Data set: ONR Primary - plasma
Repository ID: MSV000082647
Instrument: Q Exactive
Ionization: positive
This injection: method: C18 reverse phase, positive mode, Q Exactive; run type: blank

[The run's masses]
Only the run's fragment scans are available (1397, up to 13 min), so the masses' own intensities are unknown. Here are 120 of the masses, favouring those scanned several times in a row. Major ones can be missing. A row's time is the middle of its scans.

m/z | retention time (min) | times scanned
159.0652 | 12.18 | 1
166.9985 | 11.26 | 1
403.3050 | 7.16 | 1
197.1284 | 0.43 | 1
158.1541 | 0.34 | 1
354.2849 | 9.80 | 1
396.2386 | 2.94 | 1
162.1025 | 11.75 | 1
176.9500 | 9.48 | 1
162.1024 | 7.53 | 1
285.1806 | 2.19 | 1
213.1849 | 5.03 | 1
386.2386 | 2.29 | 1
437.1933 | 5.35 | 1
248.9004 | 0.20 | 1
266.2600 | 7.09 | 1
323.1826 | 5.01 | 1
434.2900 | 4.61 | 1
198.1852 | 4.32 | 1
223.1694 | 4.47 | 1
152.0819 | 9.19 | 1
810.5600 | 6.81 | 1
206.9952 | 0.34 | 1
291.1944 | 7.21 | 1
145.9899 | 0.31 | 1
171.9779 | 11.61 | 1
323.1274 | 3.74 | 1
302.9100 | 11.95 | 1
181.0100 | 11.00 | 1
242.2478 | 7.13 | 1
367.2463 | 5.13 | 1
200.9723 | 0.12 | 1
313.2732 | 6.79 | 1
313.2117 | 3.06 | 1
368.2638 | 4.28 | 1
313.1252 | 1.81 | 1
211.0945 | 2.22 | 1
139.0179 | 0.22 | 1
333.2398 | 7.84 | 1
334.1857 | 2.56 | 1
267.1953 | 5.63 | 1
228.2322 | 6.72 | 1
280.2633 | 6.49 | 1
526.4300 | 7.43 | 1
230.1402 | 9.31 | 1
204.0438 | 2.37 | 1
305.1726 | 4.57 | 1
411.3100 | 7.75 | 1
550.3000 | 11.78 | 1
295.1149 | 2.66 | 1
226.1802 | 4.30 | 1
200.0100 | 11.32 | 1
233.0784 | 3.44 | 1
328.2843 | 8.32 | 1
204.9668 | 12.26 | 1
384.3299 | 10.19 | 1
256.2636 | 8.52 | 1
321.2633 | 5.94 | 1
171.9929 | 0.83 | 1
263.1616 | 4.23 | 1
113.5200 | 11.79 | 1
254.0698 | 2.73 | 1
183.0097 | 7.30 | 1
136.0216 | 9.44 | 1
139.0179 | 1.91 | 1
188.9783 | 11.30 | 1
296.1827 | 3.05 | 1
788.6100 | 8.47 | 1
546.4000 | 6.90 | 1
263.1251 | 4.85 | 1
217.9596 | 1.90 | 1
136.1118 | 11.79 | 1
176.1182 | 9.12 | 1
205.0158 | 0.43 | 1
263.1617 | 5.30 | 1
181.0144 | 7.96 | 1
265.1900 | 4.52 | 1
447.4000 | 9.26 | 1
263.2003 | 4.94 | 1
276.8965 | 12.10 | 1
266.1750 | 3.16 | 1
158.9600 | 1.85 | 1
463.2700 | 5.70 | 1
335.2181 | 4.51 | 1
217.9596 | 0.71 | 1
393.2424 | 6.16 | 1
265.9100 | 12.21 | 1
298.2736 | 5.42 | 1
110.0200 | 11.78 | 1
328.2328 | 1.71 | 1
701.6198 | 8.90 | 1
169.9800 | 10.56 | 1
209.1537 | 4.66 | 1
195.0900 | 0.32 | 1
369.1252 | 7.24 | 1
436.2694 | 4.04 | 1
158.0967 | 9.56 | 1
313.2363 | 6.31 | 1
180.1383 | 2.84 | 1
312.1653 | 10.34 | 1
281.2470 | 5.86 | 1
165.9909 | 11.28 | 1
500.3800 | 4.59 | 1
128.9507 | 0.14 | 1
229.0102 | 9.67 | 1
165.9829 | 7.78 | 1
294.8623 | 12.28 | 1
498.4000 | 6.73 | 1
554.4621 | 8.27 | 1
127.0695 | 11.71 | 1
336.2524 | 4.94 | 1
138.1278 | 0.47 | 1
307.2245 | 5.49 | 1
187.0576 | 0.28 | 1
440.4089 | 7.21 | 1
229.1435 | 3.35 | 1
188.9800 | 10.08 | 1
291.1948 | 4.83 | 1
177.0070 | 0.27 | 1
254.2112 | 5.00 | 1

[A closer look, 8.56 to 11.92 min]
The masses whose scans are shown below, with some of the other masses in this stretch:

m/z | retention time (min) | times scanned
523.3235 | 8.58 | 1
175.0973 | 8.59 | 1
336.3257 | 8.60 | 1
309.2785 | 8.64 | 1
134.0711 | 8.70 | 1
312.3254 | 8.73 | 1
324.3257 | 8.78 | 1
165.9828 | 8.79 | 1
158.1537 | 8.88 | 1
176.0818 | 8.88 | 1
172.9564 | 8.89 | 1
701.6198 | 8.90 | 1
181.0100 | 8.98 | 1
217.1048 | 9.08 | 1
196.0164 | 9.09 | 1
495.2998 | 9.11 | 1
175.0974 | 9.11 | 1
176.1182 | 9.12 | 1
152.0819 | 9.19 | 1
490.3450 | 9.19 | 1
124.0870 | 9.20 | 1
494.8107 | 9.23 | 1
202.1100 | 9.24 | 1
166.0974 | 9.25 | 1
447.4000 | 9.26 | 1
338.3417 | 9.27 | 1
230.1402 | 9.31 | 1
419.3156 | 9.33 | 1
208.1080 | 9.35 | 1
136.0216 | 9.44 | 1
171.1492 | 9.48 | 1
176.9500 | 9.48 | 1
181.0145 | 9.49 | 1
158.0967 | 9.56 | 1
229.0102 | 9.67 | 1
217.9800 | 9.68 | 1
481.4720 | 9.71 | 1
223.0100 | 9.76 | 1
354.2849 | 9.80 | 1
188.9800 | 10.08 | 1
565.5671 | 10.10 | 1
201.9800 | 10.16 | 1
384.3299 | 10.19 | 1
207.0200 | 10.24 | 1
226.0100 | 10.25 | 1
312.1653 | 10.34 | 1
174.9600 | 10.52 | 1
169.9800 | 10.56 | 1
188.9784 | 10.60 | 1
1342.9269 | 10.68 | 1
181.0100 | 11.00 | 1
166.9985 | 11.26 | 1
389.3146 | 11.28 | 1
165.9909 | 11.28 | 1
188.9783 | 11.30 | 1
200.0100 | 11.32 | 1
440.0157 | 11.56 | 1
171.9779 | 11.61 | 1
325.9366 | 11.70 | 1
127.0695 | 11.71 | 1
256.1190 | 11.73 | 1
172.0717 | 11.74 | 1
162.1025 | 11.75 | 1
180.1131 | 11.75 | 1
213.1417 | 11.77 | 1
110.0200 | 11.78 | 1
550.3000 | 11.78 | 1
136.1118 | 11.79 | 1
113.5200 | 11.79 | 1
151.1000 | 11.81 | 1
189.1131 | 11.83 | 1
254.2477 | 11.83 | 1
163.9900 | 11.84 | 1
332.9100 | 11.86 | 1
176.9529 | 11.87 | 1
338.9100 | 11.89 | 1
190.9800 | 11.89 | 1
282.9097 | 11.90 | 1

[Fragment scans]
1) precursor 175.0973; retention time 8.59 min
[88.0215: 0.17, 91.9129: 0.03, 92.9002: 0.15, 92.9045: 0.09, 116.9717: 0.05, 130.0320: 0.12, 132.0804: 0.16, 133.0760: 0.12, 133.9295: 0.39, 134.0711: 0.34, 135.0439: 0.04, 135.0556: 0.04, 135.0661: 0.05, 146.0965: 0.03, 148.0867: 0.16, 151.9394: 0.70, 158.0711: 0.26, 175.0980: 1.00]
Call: Ion formula probably C9H11N4+. This spectrum alone may not be enough to confirm it.

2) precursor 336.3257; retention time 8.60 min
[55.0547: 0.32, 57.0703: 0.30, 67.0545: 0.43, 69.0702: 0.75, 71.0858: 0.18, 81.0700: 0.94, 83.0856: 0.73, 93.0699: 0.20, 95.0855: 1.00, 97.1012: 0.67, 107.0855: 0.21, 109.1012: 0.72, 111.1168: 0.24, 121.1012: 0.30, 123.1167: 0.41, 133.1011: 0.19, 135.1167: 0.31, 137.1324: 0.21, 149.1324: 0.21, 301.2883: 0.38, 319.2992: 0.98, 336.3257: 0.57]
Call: A weak lead: FA 22:2 amide, C22H41NO, [M+H]+. Estimated probability 0.92.
Assigned peaks: 55.0547 C4H7+ | 57.0703 C4H9+ | 67.0545 C5H7+ | 69.0702 C5H9+ | 71.0858 C5H11+ | 81.0700 C6H9+ | 83.0856 C6H11+ | 93.0699 C7H9+ | 95.0855 C7H11+ | 97.1012 C7H13+ | 107.0855 C8H11+ | 109.1012 C8H13+ | 111.1168 C8H15+ | 121.1012 C9H13+ | 123.1167 C9H15+ | 133.1011 C10H13+ | 135.1167 C10H15+ | 137.1324 C10H17+ loss of C12H25NO | 149.1324 C11H17+ loss of C11H25NO | 301.2883 C22H37+ loss of H2O + NH3 | 319.2992 C22H39O+ loss of NH3 | 336.3257 C22H42NO+ precursor

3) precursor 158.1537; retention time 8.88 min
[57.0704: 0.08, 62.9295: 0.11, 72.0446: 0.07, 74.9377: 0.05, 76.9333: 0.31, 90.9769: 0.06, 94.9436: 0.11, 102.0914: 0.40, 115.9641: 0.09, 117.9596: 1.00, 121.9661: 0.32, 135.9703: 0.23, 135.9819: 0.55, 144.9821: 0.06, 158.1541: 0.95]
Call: Ion C9H20NO+, likely [M+H]+ of C9H19NO; structure open.

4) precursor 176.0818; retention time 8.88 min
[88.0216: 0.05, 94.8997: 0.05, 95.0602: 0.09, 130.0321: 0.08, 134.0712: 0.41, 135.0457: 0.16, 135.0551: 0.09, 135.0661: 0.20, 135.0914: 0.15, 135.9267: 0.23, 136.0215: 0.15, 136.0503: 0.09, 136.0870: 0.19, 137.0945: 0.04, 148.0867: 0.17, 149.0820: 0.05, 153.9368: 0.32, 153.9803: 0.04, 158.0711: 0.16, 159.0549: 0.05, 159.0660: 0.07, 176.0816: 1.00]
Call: Composition C9H10N3O+; not identified further.

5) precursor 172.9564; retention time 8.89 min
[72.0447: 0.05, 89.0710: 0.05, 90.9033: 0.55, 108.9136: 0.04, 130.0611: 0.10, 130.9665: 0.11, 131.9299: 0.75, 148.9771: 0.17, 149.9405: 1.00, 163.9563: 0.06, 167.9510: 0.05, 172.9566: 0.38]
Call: Reads as inorganic or metal-containing ion. Estimated probability 0.80.

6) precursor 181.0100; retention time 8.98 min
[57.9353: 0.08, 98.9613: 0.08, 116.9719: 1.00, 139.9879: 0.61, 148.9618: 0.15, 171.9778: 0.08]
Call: Reads as inorganic or metal-containing ion. Estimated probability 0.80.

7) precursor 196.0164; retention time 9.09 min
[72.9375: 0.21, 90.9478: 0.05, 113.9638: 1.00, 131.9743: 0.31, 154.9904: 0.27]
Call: Reads as inorganic or metal-containing ion. Estimated probability 0.80.

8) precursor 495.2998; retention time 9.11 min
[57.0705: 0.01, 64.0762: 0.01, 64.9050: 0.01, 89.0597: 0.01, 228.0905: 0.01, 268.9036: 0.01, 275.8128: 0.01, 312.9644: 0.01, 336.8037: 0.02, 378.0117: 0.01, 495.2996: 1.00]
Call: Composition C29H45NaO3P+; not identified further. This ion alone may not settle the call.

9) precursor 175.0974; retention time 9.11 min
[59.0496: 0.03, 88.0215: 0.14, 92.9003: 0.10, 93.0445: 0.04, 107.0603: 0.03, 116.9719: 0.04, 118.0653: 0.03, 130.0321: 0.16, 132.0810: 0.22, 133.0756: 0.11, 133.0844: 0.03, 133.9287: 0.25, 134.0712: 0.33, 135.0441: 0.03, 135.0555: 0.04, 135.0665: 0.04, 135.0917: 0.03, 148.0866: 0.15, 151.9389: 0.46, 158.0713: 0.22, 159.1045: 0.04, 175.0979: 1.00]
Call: Ion formula probably C9H11N4+. This spectrum alone may not be enough to confirm it.

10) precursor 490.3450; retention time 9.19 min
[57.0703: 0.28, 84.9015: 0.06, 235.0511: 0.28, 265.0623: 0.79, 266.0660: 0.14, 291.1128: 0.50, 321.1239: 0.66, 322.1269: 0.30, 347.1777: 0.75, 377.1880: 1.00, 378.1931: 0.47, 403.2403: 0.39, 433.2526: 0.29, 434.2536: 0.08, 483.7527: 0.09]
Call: Ion formula probably C29H49NO3P+. This ion alone may not settle the call.

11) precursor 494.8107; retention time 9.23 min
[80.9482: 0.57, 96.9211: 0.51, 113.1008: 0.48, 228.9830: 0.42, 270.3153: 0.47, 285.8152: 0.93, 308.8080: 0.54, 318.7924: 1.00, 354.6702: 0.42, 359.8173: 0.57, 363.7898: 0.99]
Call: Reads as inorganic or metal-containing ion. Estimated probability 0.65.

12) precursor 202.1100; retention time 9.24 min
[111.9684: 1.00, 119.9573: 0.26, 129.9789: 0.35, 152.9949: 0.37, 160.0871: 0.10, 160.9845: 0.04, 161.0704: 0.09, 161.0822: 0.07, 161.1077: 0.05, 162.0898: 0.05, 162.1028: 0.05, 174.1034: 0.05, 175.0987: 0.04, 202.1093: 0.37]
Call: Fragments with one fitting formula: 161.1077 C10H13N2+, 161.0822 C8H9N4+, 160.0871 C9H10N3+. No formula scored well. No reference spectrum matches.

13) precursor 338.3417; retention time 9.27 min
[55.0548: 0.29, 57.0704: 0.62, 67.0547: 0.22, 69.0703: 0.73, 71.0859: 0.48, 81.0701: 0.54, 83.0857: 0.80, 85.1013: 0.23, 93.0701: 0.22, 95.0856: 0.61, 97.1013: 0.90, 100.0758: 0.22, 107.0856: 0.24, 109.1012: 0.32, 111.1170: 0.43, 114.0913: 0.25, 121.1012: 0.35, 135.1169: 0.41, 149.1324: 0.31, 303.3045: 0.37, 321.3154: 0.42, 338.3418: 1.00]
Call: Ion C22H44NO+, likely [M+H]+ of C22H43NO; structure open. Estimated probability 0.95. Likely class: Fatty Acyls.
Assigned peaks: 55.0548 C4H7+ | 57.0704 C4H9+ | 67.0547 C5H7+ | 69.0703 C5H9+ | 71.0859 C5H11+ | 81.0701 C6H9+ | 83.0857 C6H11+ | 85.1013 C6H13+ | 93.0701 C7H9+ | 95.0856 C7H11+ | 97.1013 C7H13+ | 100.0758 C5H10NO+ | 107.0856 C8H11+ | 109.1012 C8H13+ | 111.1170 C8H15+ | 114.0913 C6H12NO+ | 121.1012 C9H13+ | 135.1169 C10H15+ | 149.1324 C11H17+ | 303.3045 C22H39+ loss of H2O + NH3 | 321.3154 C22H41O+ loss of NH3 | 338.3418 C22H44NO+ precursor

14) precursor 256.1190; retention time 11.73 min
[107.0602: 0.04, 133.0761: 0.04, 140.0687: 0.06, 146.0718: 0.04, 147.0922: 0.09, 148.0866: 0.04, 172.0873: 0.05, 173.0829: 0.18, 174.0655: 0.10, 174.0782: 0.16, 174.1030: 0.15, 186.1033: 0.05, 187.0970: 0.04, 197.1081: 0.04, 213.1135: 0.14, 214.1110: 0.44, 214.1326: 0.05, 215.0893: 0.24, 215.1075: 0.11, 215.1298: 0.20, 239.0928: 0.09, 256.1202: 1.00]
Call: Losses from the precursor: NH3 to 239.0928, HNCO to 213.1135. Fragments with one fitting formula: 174.0655 C9H8N3O+, 148.0866 C8H10N3+, 147.0922 C9H11N2+, 133.0761 C8H9N2+, 107.0602 C6H7N2+. No formula scored well. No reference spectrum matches.

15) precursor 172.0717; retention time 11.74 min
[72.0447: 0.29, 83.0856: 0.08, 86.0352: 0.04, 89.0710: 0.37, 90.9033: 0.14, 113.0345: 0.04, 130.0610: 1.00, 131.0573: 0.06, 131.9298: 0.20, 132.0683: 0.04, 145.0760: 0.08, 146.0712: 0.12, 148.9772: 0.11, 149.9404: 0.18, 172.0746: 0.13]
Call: Ion formula probably C6H10N3O3+. Estimated probability 0.78.
Assigned peaks: 72.0447 C3H6NO+ loss of C3H4N2O2 | 89.0710 C3H9N2O+ loss of C3HNO2 | 113.0345 C4H5N2O2+ loss of C2H5NO | 130.0610 C4H8N3O2+ loss of C2H2O

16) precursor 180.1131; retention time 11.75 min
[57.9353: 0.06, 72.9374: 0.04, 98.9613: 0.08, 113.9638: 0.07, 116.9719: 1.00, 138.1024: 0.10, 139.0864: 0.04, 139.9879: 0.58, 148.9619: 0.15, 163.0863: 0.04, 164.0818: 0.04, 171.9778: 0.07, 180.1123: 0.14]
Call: Ion formula probably C9H14N3O+. A better scan would help confirm this. Much of the strong signal is not assigned to this ion.

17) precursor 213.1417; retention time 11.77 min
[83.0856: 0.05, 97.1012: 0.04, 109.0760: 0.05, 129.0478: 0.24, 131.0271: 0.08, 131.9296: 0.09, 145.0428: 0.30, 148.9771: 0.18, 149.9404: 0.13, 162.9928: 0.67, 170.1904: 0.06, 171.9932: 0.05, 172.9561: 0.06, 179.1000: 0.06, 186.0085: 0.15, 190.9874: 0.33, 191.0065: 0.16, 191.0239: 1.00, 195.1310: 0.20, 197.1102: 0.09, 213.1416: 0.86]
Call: Losses from the precursor: H2O to 195.1310. No formula scored well. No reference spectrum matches.

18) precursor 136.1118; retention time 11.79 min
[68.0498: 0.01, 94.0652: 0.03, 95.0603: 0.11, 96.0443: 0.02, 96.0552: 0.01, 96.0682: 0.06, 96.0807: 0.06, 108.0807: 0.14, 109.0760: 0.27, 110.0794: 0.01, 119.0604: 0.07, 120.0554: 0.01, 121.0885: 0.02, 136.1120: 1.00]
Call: Composition C9H14N+; not identified further.

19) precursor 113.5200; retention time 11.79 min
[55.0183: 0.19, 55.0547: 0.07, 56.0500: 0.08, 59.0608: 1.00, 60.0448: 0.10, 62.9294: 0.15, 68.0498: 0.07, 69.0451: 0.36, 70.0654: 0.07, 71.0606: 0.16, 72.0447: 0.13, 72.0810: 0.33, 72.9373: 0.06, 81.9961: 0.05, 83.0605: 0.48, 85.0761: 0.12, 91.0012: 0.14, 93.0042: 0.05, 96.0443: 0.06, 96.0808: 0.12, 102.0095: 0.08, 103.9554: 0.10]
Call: No formula scored well. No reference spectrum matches.

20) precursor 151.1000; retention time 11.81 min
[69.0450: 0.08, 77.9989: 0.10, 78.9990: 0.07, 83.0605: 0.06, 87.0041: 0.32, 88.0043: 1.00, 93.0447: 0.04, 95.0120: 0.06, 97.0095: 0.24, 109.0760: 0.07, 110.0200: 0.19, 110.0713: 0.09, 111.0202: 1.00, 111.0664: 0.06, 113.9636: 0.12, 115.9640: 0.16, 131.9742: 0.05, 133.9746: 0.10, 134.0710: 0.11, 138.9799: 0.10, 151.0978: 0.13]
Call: Fragments with one fitting formula: 69.0450 C3H5N2+. No formula scored well. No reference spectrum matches.

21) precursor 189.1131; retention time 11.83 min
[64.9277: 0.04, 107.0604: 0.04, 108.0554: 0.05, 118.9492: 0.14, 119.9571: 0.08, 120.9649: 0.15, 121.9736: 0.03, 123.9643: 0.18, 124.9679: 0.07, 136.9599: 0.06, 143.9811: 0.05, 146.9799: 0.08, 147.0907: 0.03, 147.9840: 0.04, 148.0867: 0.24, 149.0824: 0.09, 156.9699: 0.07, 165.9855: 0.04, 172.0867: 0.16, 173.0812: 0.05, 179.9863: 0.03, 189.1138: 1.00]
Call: Ion formula probably C10H13N4+.

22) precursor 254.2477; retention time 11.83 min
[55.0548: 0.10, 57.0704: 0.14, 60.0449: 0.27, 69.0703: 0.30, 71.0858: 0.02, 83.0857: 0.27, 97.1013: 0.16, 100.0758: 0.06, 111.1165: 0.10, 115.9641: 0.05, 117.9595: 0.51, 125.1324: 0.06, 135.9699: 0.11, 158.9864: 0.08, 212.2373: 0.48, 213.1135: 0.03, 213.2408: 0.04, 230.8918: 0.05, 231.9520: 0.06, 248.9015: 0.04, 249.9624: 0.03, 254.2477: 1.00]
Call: Composition C16H32NO+; not identified further. Estimated probability 0.98.
Assigned peaks: 55.0548 C4H7+ loss of C12H25NO | 57.0704 C4H9+ loss of C12H23NO | 60.0449 C2H6NO+ loss of C14H26 | 69.0703 C5H9+ loss of C11H23NO | 71.0858 C5H11+ loss of C11H21NO | 83.0857 C6H11+ loss of C10H21NO | 97.1013 C7H13+ loss of C9H19NO | 100.0758 C5H10NO+ loss of C11H22 | 111.1165 C8H15+ loss of C8H17NO | 125.1324 C9H17+ loss of C7H15NO | 212.2373 C14H30N+ loss of C2H2O | 254.2477 C16H32NO+ precursor

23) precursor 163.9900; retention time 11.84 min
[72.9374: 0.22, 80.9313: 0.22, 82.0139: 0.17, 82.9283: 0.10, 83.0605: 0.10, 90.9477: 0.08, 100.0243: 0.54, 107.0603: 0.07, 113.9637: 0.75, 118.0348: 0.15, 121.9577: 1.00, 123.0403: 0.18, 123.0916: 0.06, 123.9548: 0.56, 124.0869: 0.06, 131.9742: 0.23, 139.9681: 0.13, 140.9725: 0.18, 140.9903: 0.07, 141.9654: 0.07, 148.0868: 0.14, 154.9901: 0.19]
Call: No formula scored well. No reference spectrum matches.

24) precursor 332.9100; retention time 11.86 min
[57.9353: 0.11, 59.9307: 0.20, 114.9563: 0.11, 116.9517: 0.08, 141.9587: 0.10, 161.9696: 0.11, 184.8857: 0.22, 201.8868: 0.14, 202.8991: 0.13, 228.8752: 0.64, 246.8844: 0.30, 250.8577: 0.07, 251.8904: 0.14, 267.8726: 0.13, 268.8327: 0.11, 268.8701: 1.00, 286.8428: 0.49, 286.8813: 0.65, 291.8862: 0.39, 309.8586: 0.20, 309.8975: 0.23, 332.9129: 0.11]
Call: Reads as inorganic or metal-containing ion. Estimated probability 0.80.

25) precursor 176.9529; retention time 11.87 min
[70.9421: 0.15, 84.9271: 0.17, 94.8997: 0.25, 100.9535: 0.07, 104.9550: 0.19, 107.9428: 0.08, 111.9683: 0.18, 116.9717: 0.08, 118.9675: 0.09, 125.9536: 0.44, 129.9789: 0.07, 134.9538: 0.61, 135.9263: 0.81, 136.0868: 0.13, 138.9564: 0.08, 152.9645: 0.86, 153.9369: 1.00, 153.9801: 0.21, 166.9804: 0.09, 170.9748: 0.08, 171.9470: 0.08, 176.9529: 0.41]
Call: Reads as inorganic or metal-containing ion. Estimated probability 0.80.

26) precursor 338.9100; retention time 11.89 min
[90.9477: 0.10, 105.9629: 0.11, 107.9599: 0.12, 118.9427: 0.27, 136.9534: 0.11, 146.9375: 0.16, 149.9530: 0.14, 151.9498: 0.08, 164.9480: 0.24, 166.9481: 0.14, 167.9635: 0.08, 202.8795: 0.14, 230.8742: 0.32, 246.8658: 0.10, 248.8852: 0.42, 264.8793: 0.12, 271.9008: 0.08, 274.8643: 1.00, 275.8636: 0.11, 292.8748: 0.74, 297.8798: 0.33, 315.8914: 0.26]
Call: Reads as inorganic or metal-containing ion. Estimated probability 0.80.

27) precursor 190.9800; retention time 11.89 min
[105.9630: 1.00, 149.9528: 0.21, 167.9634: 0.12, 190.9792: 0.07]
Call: Reads as inorganic or metal-containing ion. Estimated probability 0.80.

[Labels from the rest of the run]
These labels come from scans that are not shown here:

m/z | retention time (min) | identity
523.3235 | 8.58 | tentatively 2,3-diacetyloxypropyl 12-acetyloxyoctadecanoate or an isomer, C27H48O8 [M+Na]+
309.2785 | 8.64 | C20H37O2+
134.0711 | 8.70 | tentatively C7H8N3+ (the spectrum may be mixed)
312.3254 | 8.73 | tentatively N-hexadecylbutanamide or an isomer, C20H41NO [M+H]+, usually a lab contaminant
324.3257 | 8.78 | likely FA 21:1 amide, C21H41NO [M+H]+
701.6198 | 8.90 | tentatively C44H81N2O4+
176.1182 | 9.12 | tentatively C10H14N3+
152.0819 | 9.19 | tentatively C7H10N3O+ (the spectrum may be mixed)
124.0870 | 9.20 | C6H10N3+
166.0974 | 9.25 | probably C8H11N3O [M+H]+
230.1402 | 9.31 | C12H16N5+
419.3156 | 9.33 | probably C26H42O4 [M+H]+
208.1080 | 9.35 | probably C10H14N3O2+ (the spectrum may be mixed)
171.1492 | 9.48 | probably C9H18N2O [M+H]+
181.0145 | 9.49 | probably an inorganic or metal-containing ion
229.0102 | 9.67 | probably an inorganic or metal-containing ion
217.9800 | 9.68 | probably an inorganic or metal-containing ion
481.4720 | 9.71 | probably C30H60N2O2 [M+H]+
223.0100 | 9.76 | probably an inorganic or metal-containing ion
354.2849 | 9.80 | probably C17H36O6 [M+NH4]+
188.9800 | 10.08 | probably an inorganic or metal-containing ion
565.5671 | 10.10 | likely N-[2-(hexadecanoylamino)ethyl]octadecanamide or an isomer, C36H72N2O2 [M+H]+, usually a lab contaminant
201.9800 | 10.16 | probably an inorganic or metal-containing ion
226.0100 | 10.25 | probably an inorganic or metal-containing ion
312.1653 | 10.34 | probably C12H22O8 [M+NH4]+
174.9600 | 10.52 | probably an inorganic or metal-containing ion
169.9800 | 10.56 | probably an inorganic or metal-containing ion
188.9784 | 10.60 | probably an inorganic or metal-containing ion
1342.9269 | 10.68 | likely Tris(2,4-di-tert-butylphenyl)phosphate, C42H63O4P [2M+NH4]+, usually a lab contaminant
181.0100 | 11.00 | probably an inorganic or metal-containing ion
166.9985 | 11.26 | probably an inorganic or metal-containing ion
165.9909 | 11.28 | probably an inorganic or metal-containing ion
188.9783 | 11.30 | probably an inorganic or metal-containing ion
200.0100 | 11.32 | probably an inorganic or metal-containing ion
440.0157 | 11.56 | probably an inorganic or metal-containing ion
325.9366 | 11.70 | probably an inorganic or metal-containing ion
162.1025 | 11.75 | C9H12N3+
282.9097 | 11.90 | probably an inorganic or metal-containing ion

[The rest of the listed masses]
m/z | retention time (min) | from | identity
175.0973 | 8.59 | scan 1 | tentatively C9H11N4+
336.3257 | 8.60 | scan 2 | tentatively FA 22:2 amide, C22H41NO [M+H]+, usually a lab contaminant
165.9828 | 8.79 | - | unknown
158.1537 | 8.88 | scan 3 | probably C9H19NO [M+H]+
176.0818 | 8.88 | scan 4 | probably C9H10N3O+
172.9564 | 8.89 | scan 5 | probably an inorganic or metal-containing ion
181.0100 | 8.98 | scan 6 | probably an inorganic or metal-containing ion
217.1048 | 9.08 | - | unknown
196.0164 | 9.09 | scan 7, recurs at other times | probably an inorganic or metal-containing ion (perhaps background, or a peak's tail)
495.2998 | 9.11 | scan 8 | probably C29H45NaO3P+
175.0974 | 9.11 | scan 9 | tentatively C9H11N4+
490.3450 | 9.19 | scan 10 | tentatively C29H49NO3P+
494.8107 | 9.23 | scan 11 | probably an inorganic or metal-containing ion
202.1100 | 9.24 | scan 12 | unknown
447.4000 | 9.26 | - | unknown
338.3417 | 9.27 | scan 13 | probably C22H43NO [M+H]+
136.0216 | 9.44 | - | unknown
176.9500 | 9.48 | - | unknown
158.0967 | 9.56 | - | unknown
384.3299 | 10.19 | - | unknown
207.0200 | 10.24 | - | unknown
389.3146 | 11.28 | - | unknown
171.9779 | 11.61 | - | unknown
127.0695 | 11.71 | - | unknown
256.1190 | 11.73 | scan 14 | unknown
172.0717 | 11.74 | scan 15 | tentatively C6H10N3O3+
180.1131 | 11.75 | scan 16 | tentatively C9H14N3O+ (the spectrum may be mixed)
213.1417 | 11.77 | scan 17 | unknown
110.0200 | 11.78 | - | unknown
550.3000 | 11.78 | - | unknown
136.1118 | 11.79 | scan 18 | probably C9H14N+
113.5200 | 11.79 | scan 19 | unknown
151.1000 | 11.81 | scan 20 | unknown
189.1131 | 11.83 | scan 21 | tentatively C10H13N4+
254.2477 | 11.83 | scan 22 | C16H32NO+
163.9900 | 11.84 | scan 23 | unknown
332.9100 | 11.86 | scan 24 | probably an inorganic or metal-containing ion
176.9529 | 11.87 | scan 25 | probably an inorganic or metal-containing ion
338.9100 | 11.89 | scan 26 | probably an inorganic or metal-containing ion
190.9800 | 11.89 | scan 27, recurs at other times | probably an inorganic or metal-containing ion (perhaps background, or a peak's tail)